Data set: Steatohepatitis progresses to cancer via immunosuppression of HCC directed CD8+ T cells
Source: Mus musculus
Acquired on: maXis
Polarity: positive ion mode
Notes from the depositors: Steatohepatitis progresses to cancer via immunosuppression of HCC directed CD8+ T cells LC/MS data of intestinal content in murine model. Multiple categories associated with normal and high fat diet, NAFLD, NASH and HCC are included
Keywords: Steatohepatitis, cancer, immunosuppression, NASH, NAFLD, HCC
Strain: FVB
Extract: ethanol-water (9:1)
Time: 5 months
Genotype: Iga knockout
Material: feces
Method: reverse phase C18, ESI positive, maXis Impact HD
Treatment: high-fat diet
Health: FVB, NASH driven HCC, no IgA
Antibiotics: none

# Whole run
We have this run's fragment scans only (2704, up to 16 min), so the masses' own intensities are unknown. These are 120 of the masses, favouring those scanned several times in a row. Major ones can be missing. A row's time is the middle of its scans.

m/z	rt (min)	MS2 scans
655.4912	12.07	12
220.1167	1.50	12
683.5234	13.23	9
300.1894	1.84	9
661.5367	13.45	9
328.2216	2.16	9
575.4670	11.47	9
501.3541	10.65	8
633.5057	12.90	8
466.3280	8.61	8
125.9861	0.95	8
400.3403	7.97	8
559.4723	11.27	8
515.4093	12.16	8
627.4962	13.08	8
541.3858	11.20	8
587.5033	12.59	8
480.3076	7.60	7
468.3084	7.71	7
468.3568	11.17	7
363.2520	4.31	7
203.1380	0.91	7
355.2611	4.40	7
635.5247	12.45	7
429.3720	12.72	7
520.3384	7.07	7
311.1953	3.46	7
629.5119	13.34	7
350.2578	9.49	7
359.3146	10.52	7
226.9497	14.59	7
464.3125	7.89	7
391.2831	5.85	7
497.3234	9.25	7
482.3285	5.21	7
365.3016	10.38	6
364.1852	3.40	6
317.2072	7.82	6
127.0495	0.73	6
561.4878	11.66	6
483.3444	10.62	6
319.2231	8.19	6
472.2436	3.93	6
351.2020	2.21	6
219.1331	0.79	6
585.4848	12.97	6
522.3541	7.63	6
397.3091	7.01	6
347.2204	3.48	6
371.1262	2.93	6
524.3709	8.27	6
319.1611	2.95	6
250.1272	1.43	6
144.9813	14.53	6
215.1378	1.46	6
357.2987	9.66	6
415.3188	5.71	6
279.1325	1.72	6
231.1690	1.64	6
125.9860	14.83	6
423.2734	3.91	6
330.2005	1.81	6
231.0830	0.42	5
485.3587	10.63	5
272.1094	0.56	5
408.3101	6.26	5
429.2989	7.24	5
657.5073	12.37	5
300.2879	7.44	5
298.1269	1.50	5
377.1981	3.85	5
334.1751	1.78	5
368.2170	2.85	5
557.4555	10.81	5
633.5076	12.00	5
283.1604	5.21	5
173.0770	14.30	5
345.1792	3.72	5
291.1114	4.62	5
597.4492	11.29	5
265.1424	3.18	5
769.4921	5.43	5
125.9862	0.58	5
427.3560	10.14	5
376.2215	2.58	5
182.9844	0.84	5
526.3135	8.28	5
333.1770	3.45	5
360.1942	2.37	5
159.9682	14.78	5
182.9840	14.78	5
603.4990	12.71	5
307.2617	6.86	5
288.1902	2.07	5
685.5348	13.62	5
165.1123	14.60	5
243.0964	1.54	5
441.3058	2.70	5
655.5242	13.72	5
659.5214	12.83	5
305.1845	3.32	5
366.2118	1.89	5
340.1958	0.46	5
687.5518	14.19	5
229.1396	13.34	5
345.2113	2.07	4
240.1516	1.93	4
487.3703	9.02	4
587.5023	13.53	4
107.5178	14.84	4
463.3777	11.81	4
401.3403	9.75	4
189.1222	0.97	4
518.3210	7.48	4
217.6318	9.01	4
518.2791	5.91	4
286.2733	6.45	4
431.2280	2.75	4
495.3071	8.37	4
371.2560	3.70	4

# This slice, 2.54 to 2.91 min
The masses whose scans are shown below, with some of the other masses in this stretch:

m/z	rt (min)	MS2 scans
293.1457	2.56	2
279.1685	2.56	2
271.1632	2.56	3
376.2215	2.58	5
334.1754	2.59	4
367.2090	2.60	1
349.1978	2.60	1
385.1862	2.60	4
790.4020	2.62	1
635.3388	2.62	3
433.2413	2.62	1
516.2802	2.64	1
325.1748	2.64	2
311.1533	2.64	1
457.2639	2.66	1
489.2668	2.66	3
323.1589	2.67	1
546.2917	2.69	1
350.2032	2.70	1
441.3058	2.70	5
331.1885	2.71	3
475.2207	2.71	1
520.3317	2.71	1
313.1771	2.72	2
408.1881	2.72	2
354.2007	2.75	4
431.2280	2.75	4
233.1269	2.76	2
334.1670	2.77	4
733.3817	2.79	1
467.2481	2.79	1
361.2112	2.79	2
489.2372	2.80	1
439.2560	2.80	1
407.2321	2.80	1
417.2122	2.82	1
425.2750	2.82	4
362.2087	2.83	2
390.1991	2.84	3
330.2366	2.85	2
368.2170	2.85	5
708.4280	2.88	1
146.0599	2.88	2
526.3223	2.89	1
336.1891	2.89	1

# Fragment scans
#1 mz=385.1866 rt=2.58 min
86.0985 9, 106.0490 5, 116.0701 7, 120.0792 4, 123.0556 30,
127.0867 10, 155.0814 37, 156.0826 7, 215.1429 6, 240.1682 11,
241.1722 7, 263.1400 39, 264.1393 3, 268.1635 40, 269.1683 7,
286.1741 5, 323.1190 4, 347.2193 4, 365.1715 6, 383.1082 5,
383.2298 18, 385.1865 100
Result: Fragments with one fitting formula: 127.0867 C6H11N2O+, 116.0701 C5H10NO2+, 106.0490 C3H8NO3+. No formula scored well. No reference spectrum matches.

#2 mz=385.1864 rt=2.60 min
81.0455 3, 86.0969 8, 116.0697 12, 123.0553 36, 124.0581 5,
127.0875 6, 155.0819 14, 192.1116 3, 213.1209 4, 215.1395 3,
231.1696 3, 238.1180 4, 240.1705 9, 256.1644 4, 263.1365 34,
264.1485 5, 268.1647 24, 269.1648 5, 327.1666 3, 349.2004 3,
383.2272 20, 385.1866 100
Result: Fragments with one fitting formula: 116.0697 C5H10NO2+, 86.0969 C5H12N+, 81.0455 C4H5N2+. Commonly read as 86.0969 (leucine or isoleucine immonium), though other structures fit. No formula scored well. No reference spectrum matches.

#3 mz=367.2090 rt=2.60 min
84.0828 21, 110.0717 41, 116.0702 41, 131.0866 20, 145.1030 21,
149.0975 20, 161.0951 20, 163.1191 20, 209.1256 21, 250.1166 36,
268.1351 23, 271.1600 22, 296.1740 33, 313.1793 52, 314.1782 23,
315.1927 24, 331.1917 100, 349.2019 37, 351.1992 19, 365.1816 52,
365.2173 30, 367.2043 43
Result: Ion formula probably C20H31O6+. Much of the strong signal is not assigned to this ion.

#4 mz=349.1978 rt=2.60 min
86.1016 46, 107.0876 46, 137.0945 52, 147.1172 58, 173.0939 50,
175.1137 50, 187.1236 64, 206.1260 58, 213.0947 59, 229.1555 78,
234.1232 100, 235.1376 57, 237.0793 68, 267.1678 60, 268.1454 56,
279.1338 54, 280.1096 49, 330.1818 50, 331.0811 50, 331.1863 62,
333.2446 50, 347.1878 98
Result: Ion formula probably C20H29O5+. Another ion of the same compound would help confirm this. Much of the strong signal is not assigned to this ion.

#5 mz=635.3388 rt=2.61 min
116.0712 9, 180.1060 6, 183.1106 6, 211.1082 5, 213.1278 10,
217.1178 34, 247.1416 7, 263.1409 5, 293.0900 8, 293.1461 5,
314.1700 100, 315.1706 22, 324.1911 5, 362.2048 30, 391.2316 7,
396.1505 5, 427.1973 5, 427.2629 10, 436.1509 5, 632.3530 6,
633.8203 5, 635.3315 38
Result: Ion formula probably C30H47N6O9+. This scan alone may not settle the call. Confidence 0.73.
Peak assignments:
- 116.0712 C5H10NO2+
- 211.1082 C10H15N2O3+
- 213.1278 C15H17O+
- 293.0900 C17H13N2O3+
- 314.1700 C14H24N3O5+
- 324.1911 C16H26N3O4+
- 396.1505 C16H22N5O7+
- 635.3315 C30H47N6O9+ precursor

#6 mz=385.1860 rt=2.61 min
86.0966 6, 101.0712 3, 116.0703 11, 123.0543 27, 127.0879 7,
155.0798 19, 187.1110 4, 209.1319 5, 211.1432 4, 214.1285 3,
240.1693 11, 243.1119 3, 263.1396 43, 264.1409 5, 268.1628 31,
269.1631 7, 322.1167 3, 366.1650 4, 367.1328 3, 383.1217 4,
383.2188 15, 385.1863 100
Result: Fragments with one fitting formula: 116.0703 C5H10NO2+, 101.0712 C4H9N2O+, 86.0966 C5H12N+. No formula scored well. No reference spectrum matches.

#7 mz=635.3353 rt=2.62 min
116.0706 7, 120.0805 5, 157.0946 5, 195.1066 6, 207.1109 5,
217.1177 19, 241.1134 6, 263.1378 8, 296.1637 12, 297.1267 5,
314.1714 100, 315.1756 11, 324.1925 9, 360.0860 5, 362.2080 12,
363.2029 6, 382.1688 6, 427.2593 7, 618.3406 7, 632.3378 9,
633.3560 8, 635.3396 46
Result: Ion formula probably C30H47N6O9+. This scan alone may not settle the call. Confidence 0.72.
Peak assignments:
- 116.0706 C5H10NO2+
- 120.0805 C8H10N+
- 241.1134 C6H17N4O6+
- 263.1378 C14H19N2O3+
- 296.1637 C19H22NO2+
- 427.2593 C25H35N2O4+
- 635.3396 C30H47N6O9+ precursor

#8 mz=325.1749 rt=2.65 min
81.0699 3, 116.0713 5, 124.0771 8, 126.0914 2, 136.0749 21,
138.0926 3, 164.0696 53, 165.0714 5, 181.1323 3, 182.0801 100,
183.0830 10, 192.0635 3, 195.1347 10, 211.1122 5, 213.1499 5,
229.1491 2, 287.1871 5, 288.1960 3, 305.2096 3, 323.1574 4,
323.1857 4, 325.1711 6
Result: Ion formula probably C16H25N2O5+. This scan alone may not settle the call. Confidence 0.66.
Peak assignments:
- 116.0713 C5H10NO2+
- 136.0749 C8H10NO+ (C8H15NO4 lost)
- 164.0696 C9H10NO2+ (C7H15NO3 lost)
- 182.0801 C9H12NO3+ (C7H13NO2 lost)
- 195.1347 C7H19N2O4+ (C9H6O lost)
- 211.1122 C15H15O+
- 325.1711 C16H25N2O5+ precursor

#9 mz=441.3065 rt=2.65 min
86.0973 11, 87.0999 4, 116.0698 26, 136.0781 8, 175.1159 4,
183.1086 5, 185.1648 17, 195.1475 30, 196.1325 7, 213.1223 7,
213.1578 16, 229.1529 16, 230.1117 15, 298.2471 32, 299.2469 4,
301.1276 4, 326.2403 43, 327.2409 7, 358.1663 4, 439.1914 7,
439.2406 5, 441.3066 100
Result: Ion formula probably C22H41N4O5+. Confidence 0.65.
Peak assignments:
- 86.0973 C5H12N+
- 116.0698 C5H10NO2+
- 183.1086 C4H15N4O4+
- 185.1648 C10H21N2O+
- 195.1475 C11H19N2O+
- 196.1325 C11H18NO2+
- 213.1223 C10H17N2O3+
- 213.1578 C11H21N2O2+
- 229.1529 C11H21N2O3+
- 230.1117 C9H16N3O4+
- 298.2471 C16H32N3O2+ (C6H9NO3 lost)
- 299.2469 C20H31N2+
- 326.2403 C17H32N3O3+ (C5H9NO2 lost)
- 441.3066 C22H41N4O5+ precursor

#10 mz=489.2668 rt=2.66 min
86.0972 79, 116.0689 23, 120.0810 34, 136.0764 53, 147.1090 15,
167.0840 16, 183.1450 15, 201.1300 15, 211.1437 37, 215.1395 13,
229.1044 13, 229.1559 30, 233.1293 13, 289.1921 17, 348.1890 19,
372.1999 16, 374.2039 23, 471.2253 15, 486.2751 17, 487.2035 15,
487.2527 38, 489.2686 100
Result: Fragments with one fitting formula: 120.0810 C8H10N+, 86.0972 C5H12N+. Commonly read as 120.0810 (phenylalanine immonium), 86.0972 (leucine or isoleucine immonium), though other structures fit. No formula scored well. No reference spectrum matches.

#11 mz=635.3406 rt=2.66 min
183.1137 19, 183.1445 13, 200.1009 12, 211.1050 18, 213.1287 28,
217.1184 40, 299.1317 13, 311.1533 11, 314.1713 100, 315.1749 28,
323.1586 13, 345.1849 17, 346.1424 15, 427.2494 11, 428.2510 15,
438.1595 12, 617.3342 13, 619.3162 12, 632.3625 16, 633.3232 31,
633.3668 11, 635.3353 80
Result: Ion formula probably C30H47N6O9+. This scan alone may not settle the call. Confidence 0.71.
Peak assignments:
- 346.1424 C22H20NO3+
- 438.1595 C18H24N5O8+ (C12H23NO lost)
- 619.3162 C30H45N5O9+•
- 635.3353 C30H47N6O9+ precursor

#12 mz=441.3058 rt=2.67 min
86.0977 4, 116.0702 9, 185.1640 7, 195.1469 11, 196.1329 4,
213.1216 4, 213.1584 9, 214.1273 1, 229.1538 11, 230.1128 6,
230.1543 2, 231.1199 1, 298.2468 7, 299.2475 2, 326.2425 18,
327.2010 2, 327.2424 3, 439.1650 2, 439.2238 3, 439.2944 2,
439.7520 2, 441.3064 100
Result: Ion C22H41N4O5+, likely [M+H]+ of C22H40N4O5; structure open. Confidence 0.71.
Peak assignments:
- 116.0702 C5H10NO2+
- 185.1640 C10H21N2O+
- 196.1329 C11H18NO2+
- 213.1216 C10H17N2O3+
- 213.1584 C11H21N2O2+
- 229.1538 C11H21N2O3+
- 230.1128 C9H16N3O4+
- 298.2468 C16H32N3O2+ (C6H9NO3 lost)
- 326.2425 C17H32N3O3+ (C5H9NO2 lost)
- 327.2010 C15H27N4O4+ (C7H14O lost)
- 327.2424 C21H31N2O+
- 441.3064 C22H41N4O5+ precursor

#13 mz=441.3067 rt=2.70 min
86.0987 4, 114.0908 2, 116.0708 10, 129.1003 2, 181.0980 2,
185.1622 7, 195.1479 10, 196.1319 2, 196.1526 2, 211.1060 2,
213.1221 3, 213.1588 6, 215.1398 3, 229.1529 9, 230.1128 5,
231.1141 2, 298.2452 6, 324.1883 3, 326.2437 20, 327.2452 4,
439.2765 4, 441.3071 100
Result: Ion C22H41N4O5+, likely [M+H]+ of C22H40N4O5; structure open. Confidence 0.91.
Peak assignments:
- 114.0908 C6H12NO+
- 116.0708 C5H10NO2+
- 195.1479 C11H19N2O+
- 196.1319 C11H18NO2+
- 211.1060 C10H15N2O3+
- 213.1221 C10H17N2O3+
- 213.1588 C11H21N2O2+
- 215.1398 C10H19N2O3+
- 229.1529 C11H21N2O3+
- 230.1128 C9H16N3O4+
- 326.2437 C17H32N3O3+ (C5H9NO2 lost)
- 441.3071 C22H41N4O5+ precursor

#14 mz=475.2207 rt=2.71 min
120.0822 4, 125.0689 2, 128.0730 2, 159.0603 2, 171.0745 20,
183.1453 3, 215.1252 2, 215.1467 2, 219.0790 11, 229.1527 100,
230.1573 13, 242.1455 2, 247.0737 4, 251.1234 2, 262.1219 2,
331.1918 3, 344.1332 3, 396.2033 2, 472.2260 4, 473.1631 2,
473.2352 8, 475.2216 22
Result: Ion C20H35N4O7S+, likely [M+H]+ of C20H34N4O7S; structure open. Confidence 0.95.
Structure candidates for C20H34N4O7S [M+H]+, most likely first:
- CCC(C)C(NC(=O)C1CCCN1C(=O)C(CCSC)NC(=O)C(N)CC(=O)O)C(=O)O (in silico): 0.10
- CSCCC(NC(=O)C(N)CC(=O)O)C(=O)N1CCCC1C(=O)NC(CC(C)C)C(=O)O (in silico): 0.04
- none of these: 0.86
Peak assignments:
- 229.1527 C11H21N2O3+
- 475.2216 C20H35N4O7S+ precursor

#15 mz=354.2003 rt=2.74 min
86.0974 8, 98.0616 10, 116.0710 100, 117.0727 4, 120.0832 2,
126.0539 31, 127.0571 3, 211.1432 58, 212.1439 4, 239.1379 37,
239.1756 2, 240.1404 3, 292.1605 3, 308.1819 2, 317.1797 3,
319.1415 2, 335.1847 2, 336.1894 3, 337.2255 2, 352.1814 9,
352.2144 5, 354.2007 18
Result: Ion C17H28N3O5+, likely [M+H]+ of C17H27N3O5; structure open. Confidence 0.96. Likely class: Carboxylic acids and derivatives.
Structure candidates for C17H27N3O5 [M+H]+, most likely first:
- CCC(C)C(NC(=O)C1CCCN1C=O)C(=O)N1CCCC1C(=O)O (in silico): 0.12
- CC(C)CC(NC(=O)C1CCCN1C=O)C(=O)N1CCCC1C(=O)O (in silico): 0.06
- none of these: 0.82
Peak assignments:
- 116.0710 C5H10NO2+
- 126.0539 C6H8NO2+
- 211.1432 C11H19N2O2+ (C6H9NO3 lost)
- 239.1379 C12H19N2O3+ (C5H9NO2 lost)
- 354.2007 C17H28N3O5+ precursor

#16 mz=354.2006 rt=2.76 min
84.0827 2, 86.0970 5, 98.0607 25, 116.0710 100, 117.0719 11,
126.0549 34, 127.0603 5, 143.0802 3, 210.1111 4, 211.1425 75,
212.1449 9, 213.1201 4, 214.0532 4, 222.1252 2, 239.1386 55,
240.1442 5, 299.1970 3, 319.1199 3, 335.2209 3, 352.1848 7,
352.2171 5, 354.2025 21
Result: Ion C17H28N3O5+, likely [M+H]+ of C17H27N3O5; structure open. Confidence 0.96.
Structure candidates for C17H27N3O5 [M+H]+, most likely first:
- CCC(C)C(NC(=O)C1CCCN1C=O)C(=O)N1CCCC1C(=O)O (in silico): 0.12
- CC(C)CC(NC(=O)C1CCCN1C=O)C(=O)N1CCCC1C(=O)O (in silico): 0.06
- none of these: 0.82
Peak assignments:
- 86.0970 C5H12N+
- 98.0607 C5H8NO+
- 116.0710 C5H10NO2+
- 126.0549 C6H8NO2+
- 210.1111 C11H16NO3+ (C6H12N2O2 lost)
- 211.1425 C11H19N2O2+ (C6H9NO3 lost)
- 239.1386 C12H19N2O3+ (C5H9NO2 lost)
- 354.2025 C17H28N3O5+ precursor

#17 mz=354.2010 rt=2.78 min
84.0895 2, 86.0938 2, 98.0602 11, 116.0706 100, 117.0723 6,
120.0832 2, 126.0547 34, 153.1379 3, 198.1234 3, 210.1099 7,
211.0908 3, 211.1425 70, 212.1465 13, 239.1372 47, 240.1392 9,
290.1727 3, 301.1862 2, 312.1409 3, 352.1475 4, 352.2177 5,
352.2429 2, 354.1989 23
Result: Ion C17H28N3O5+, likely [M+H]+ of C17H27N3O5; structure open. Confidence 0.96.
Structure candidates for C17H27N3O5 [M+H]+, most likely first:
- CCC(C)C(NC(=O)C1CCCN1C=O)C(=O)N1CCCC1C(=O)O (in silico): 0.12
- CC(C)CC(NC(=O)C1CCCN1C=O)C(=O)N1CCCC1C(=O)O (in silico): 0.06
- none of these: 0.82
Peak assignments:
- 98.0602 C5H8NO+
- 116.0706 C5H10NO2+
- 126.0547 C6H8NO2+
- 211.1425 C11H19N2O2+ (C6H9NO3 lost)
- 239.1372 C12H19N2O3+ (C5H9NO2 lost)
- 354.1989 C17H28N3O5+ precursor

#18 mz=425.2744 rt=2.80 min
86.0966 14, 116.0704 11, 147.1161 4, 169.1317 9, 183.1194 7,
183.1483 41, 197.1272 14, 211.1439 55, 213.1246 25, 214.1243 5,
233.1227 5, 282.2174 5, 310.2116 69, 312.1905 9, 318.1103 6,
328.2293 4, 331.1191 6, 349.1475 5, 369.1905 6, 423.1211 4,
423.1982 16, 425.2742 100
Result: Ion C21H37N4O5+, likely [M+H]+ of C21H36N4O5; structure open. Confidence 0.94.
Structure candidates for C21H36N4O5 [M+H]+, most likely first:
- CC(C)CC(N)C(=O)N1CCCC1C(=O)NC(C(=O)N1CCCC1C(=O)O)C(C)C (in silico): 0.07
- CCC(C)C(N)C(=O)N1CCCC1C(=O)NC(C(=O)N1CCCC1C(=O)O)C(C)C (in silico): 0.05
- none of these: 0.88
Peak assignments:
- 86.0966 C5H12N+
- 116.0704 C5H10NO2+
- 147.1161 C11H15+
- 169.1317 C9H17N2O+
- 183.1483 C10H19N2O+
- 197.1272 C10H17N2O2+
- 211.1439 C11H19N2O2+
- 213.1246 C13H15N3+•
- 233.1227 C8H17N4O4+ (C13H20O lost)
- 282.2174 C15H28N3O2+ (C6H9NO3 lost)
- 310.2116 C16H28N3O3+ (C5H9NO2 lost)
- 312.1905 C15H26N3O4+ (C6H11NO lost)
- 425.2742 C21H37N4O5+ precursor

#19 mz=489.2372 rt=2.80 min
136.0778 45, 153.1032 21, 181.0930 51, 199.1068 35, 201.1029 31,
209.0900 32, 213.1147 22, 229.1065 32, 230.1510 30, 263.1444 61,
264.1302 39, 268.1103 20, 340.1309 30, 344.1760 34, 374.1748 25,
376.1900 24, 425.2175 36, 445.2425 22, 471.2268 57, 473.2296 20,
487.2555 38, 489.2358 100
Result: Precursor loses H2O to 471.2268. Candidate ion formulas, none certain: C26H37N2O5S+ 0.12; C24H38N2NaO5S+ 0.09. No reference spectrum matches.

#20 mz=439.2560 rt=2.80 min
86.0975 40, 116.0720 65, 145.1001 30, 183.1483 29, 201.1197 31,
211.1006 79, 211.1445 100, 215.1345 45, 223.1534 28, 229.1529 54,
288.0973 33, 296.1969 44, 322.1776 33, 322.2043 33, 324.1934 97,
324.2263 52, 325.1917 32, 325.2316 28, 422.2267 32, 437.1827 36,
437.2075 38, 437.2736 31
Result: Fragments with one fitting formula: 145.1001 C11H13+. No formula scored well. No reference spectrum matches.

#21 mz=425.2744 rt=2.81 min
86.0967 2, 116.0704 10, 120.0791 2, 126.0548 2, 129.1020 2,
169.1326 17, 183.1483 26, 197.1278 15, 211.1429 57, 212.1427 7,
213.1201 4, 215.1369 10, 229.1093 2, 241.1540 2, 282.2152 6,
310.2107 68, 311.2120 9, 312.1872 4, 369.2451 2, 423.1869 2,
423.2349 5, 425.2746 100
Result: Ion C21H37N4O5+, likely [M+H]+ of C21H36N4O5; structure open. Confidence 0.99.
Structure candidates for C21H36N4O5 [M+H]+, most likely first:
- CC(C)CC(N)C(=O)N1CCCC1C(=O)NC(C(=O)N1CCCC1C(=O)O)C(C)C (in silico): 0.07
- CCC(C)C(N)C(=O)N1CCCC1C(=O)NC(C(=O)N1CCCC1C(=O)O)C(C)C (in silico): 0.05
- none of these: 0.88
Peak assignments:
- 116.0704 C5H10NO2+
- 169.1326 C9H17N2O+
- 183.1483 C10H19N2O+
- 197.1278 C10H17N2O2+
- 211.1429 C11H19N2O2+
- 212.1427 C15H18N+
- 213.1201 C5H17N4O5+
- 215.1369 C10H19N2O3+
- 282.2152 C15H28N3O2+ (C6H9NO3 lost)
- 310.2107 C16H28N3O3+ (C5H9NO2 lost)
- 425.2746 C21H37N4O5+ precursor

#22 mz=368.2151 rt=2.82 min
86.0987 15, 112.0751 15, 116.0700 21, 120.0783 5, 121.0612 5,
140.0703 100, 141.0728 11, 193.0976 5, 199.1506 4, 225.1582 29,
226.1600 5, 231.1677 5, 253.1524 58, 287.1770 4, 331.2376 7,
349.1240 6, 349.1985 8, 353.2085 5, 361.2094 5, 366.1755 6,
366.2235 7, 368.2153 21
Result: Ion C18H30N3O5+, likely [M+H]+ of C18H29N3O5; structure open. Confidence 0.93.
Structure candidates for C18H29N3O5 [M+H]+, most likely first:
- CCC(C)C(NC(=O)C1CCCN1C(C)=O)C(=O)N1CCCC1C(=O)O (in silico): 0.09
- CC(=O)N1CCCC1C(=O)NC(CC(C)C)C(=O)N1CCCC1C(=O)O (in silico): 0.08
- none of these: 0.83
Peak assignments:
- 112.0751 C6H10NO+
- 116.0700 C5H10NO2+
- 121.0612 C3H9N2O3+
- 140.0703 C7H10NO2+
- 193.0976 C10H13N2O2+ (C8H17NO3 lost)
- 225.1582 C12H21N2O2+ (C6H9NO3 lost)
- 253.1524 C13H21N2O3+ (C5H9NO2 lost)
- 368.2153 C18H30N3O5+ precursor

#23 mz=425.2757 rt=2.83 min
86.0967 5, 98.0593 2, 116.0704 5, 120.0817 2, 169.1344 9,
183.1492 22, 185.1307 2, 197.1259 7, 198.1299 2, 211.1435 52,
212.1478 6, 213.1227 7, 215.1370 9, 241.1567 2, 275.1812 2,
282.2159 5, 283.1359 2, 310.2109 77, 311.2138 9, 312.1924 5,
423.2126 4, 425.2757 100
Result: Ion C21H37N4O5+, likely [M+H]+ of C21H36N4O5; structure open. Confidence 0.98.
Structure candidates for C21H36N4O5 [M+H]+, most likely first:
- CC(C)CC(N)C(=O)N1CCCC1C(=O)NC(C(=O)N1CCCC1C(=O)O)C(C)C (in silico): 0.07
- CCC(C)C(N)C(=O)N1CCCC1C(=O)NC(C(=O)N1CCCC1C(=O)O)C(C)C (in silico): 0.05
- none of these: 0.88
Peak assignments:
- 86.0967 C5H12N+
- 116.0704 C5H10NO2+
- 183.1492 C10H19N2O+
- 211.1435 C11H19N2O2+
- 213.1227 C10H17N2O3+
- 215.1370 C10H19N2O3+
- 282.2159 C15H28N3O2+ (C6H9NO3 lost)
- 310.2109 C16H28N3O3+ (C5H9NO2 lost)
- 425.2757 C21H37N4O5+ precursor

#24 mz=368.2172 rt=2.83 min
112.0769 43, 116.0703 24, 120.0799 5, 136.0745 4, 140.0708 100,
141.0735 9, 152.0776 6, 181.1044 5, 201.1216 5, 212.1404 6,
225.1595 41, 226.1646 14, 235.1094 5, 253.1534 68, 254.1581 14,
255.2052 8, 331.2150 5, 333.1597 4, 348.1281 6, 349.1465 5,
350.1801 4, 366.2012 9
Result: Ion C18H30N3O5+, likely [M+H]+ of C18H29N3O5; structure open. Confidence 0.95. Likely class: Polypeptides.
Structure candidates for C18H29N3O5 [M+H]+, most likely first:
- CCC(C)C(NC(=O)C1CCCN1C(C)=O)C(=O)N1CCCC1C(=O)O (in silico): 0.09
- CC(=O)N1CCCC1C(=O)NC(CC(C)C)C(=O)N1CCCC1C(=O)O (in silico): 0.08
- none of these: 0.83
Peak assignments:
- 116.0703 C5H10NO2+
- 120.0799 C8H10N+
- 136.0745 C8H10NO+
- 140.0708 C7H10NO2+
- 201.1216 C9H17N2O3+ (C9H13NO2 lost)
- 225.1595 C12H21N2O2+ (C6H9NO3 lost)
- 253.1534 C13H21N2O3+ (C5H9NO2 lost)
- 255.2052 C14H27N2O2+ (C4H3NO3 lost)

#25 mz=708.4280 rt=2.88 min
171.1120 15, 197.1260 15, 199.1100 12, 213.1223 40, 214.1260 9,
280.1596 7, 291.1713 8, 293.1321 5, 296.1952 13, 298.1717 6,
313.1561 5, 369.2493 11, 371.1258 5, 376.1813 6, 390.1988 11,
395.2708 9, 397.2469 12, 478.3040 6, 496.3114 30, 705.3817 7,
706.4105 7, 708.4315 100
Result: Ion C34H58N7O9+, likely [M+H]+ of C34H57N7O9; structure open. Confidence 0.75.
Structure candidates for C34H57N7O9 [M+H]+, most likely first:
- CC(C)C(NC(=O)C(NC(=O)C1CCCN1C(=O)C(N)C(C)O)C(C)C)C(=O)NC(C(=O)N1CCCC1C(=O)N1CCCC1C(=O)O)C(C)C: 0.38
- none of these: 0.62
Peak assignments:
- 171.1120 C8H15N2O2+
- 197.1260 C8H15N5O+•
- 213.1223 C10H17N2O3+
- 280.1596 C9H22N5O5+
- 296.1952 C15H26N3O3+
- 298.1717 C9H24N5O6+
- 395.2708 C25H35N2O2+
- 397.2469 C24H33N2O3+
- 478.3040 C24H40N5O5+
- 496.3114 C24H42N5O6+
- 708.4315 C34H58N7O9+ precursor

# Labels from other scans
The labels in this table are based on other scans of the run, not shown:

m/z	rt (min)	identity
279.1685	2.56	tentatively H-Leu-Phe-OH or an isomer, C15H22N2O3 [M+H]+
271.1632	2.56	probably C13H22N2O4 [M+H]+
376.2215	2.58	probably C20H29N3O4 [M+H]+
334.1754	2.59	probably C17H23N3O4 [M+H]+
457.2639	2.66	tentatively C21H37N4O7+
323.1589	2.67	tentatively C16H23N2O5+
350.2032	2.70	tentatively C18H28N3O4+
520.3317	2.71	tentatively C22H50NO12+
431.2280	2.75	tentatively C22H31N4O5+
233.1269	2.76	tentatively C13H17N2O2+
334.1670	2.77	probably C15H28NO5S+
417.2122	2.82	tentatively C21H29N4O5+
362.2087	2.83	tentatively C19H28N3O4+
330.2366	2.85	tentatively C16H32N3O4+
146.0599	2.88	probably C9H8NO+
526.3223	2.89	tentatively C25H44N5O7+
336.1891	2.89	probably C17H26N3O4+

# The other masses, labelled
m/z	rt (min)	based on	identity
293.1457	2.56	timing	probably [M+Na]+ of the molecule that gives 271.1632 (C13H22N2O4)
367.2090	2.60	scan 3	tentatively C20H31O6+ (the spectrum may be mixed)
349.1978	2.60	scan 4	tentatively C20H29O5+ (the spectrum may be mixed)
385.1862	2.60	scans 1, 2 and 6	unassigned
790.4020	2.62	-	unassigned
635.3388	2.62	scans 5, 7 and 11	tentatively C30H47N6O9+
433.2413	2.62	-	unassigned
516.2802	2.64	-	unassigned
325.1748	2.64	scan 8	tentatively C16H25N2O5+
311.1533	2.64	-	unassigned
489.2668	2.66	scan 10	unassigned
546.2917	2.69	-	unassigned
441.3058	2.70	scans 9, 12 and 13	probably C22H40N4O5 [M+H]+
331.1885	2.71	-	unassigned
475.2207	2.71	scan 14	probably C20H34N4O7S [M+H]+
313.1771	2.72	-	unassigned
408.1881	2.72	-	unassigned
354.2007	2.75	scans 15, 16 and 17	probably C17H27N3O5 [M+H]+
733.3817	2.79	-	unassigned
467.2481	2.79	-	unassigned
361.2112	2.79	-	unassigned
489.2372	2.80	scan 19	unassigned
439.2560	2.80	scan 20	unassigned
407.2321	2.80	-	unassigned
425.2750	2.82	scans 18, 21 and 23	probably C21H36N4O5 [M+H]+
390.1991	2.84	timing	probably [M+Na]+ of the molecule that gives 368.2170 (C18H29N3O5)
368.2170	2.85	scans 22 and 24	probably C18H29N3O5 [M+H]+
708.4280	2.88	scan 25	probably C34H57N7O9 [M+H]+

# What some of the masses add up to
- At 2.56 min, 2 masses probably come from one molecule, C13H22N2O4: 271.1632 [M+H]+ and 293.1457 [M+Na]+.
- At 2.85 min, 2 masses probably come from one molecule, C18H29N3O5: 368.2170 [M+H]+ and 390.1991 [M+Na]+.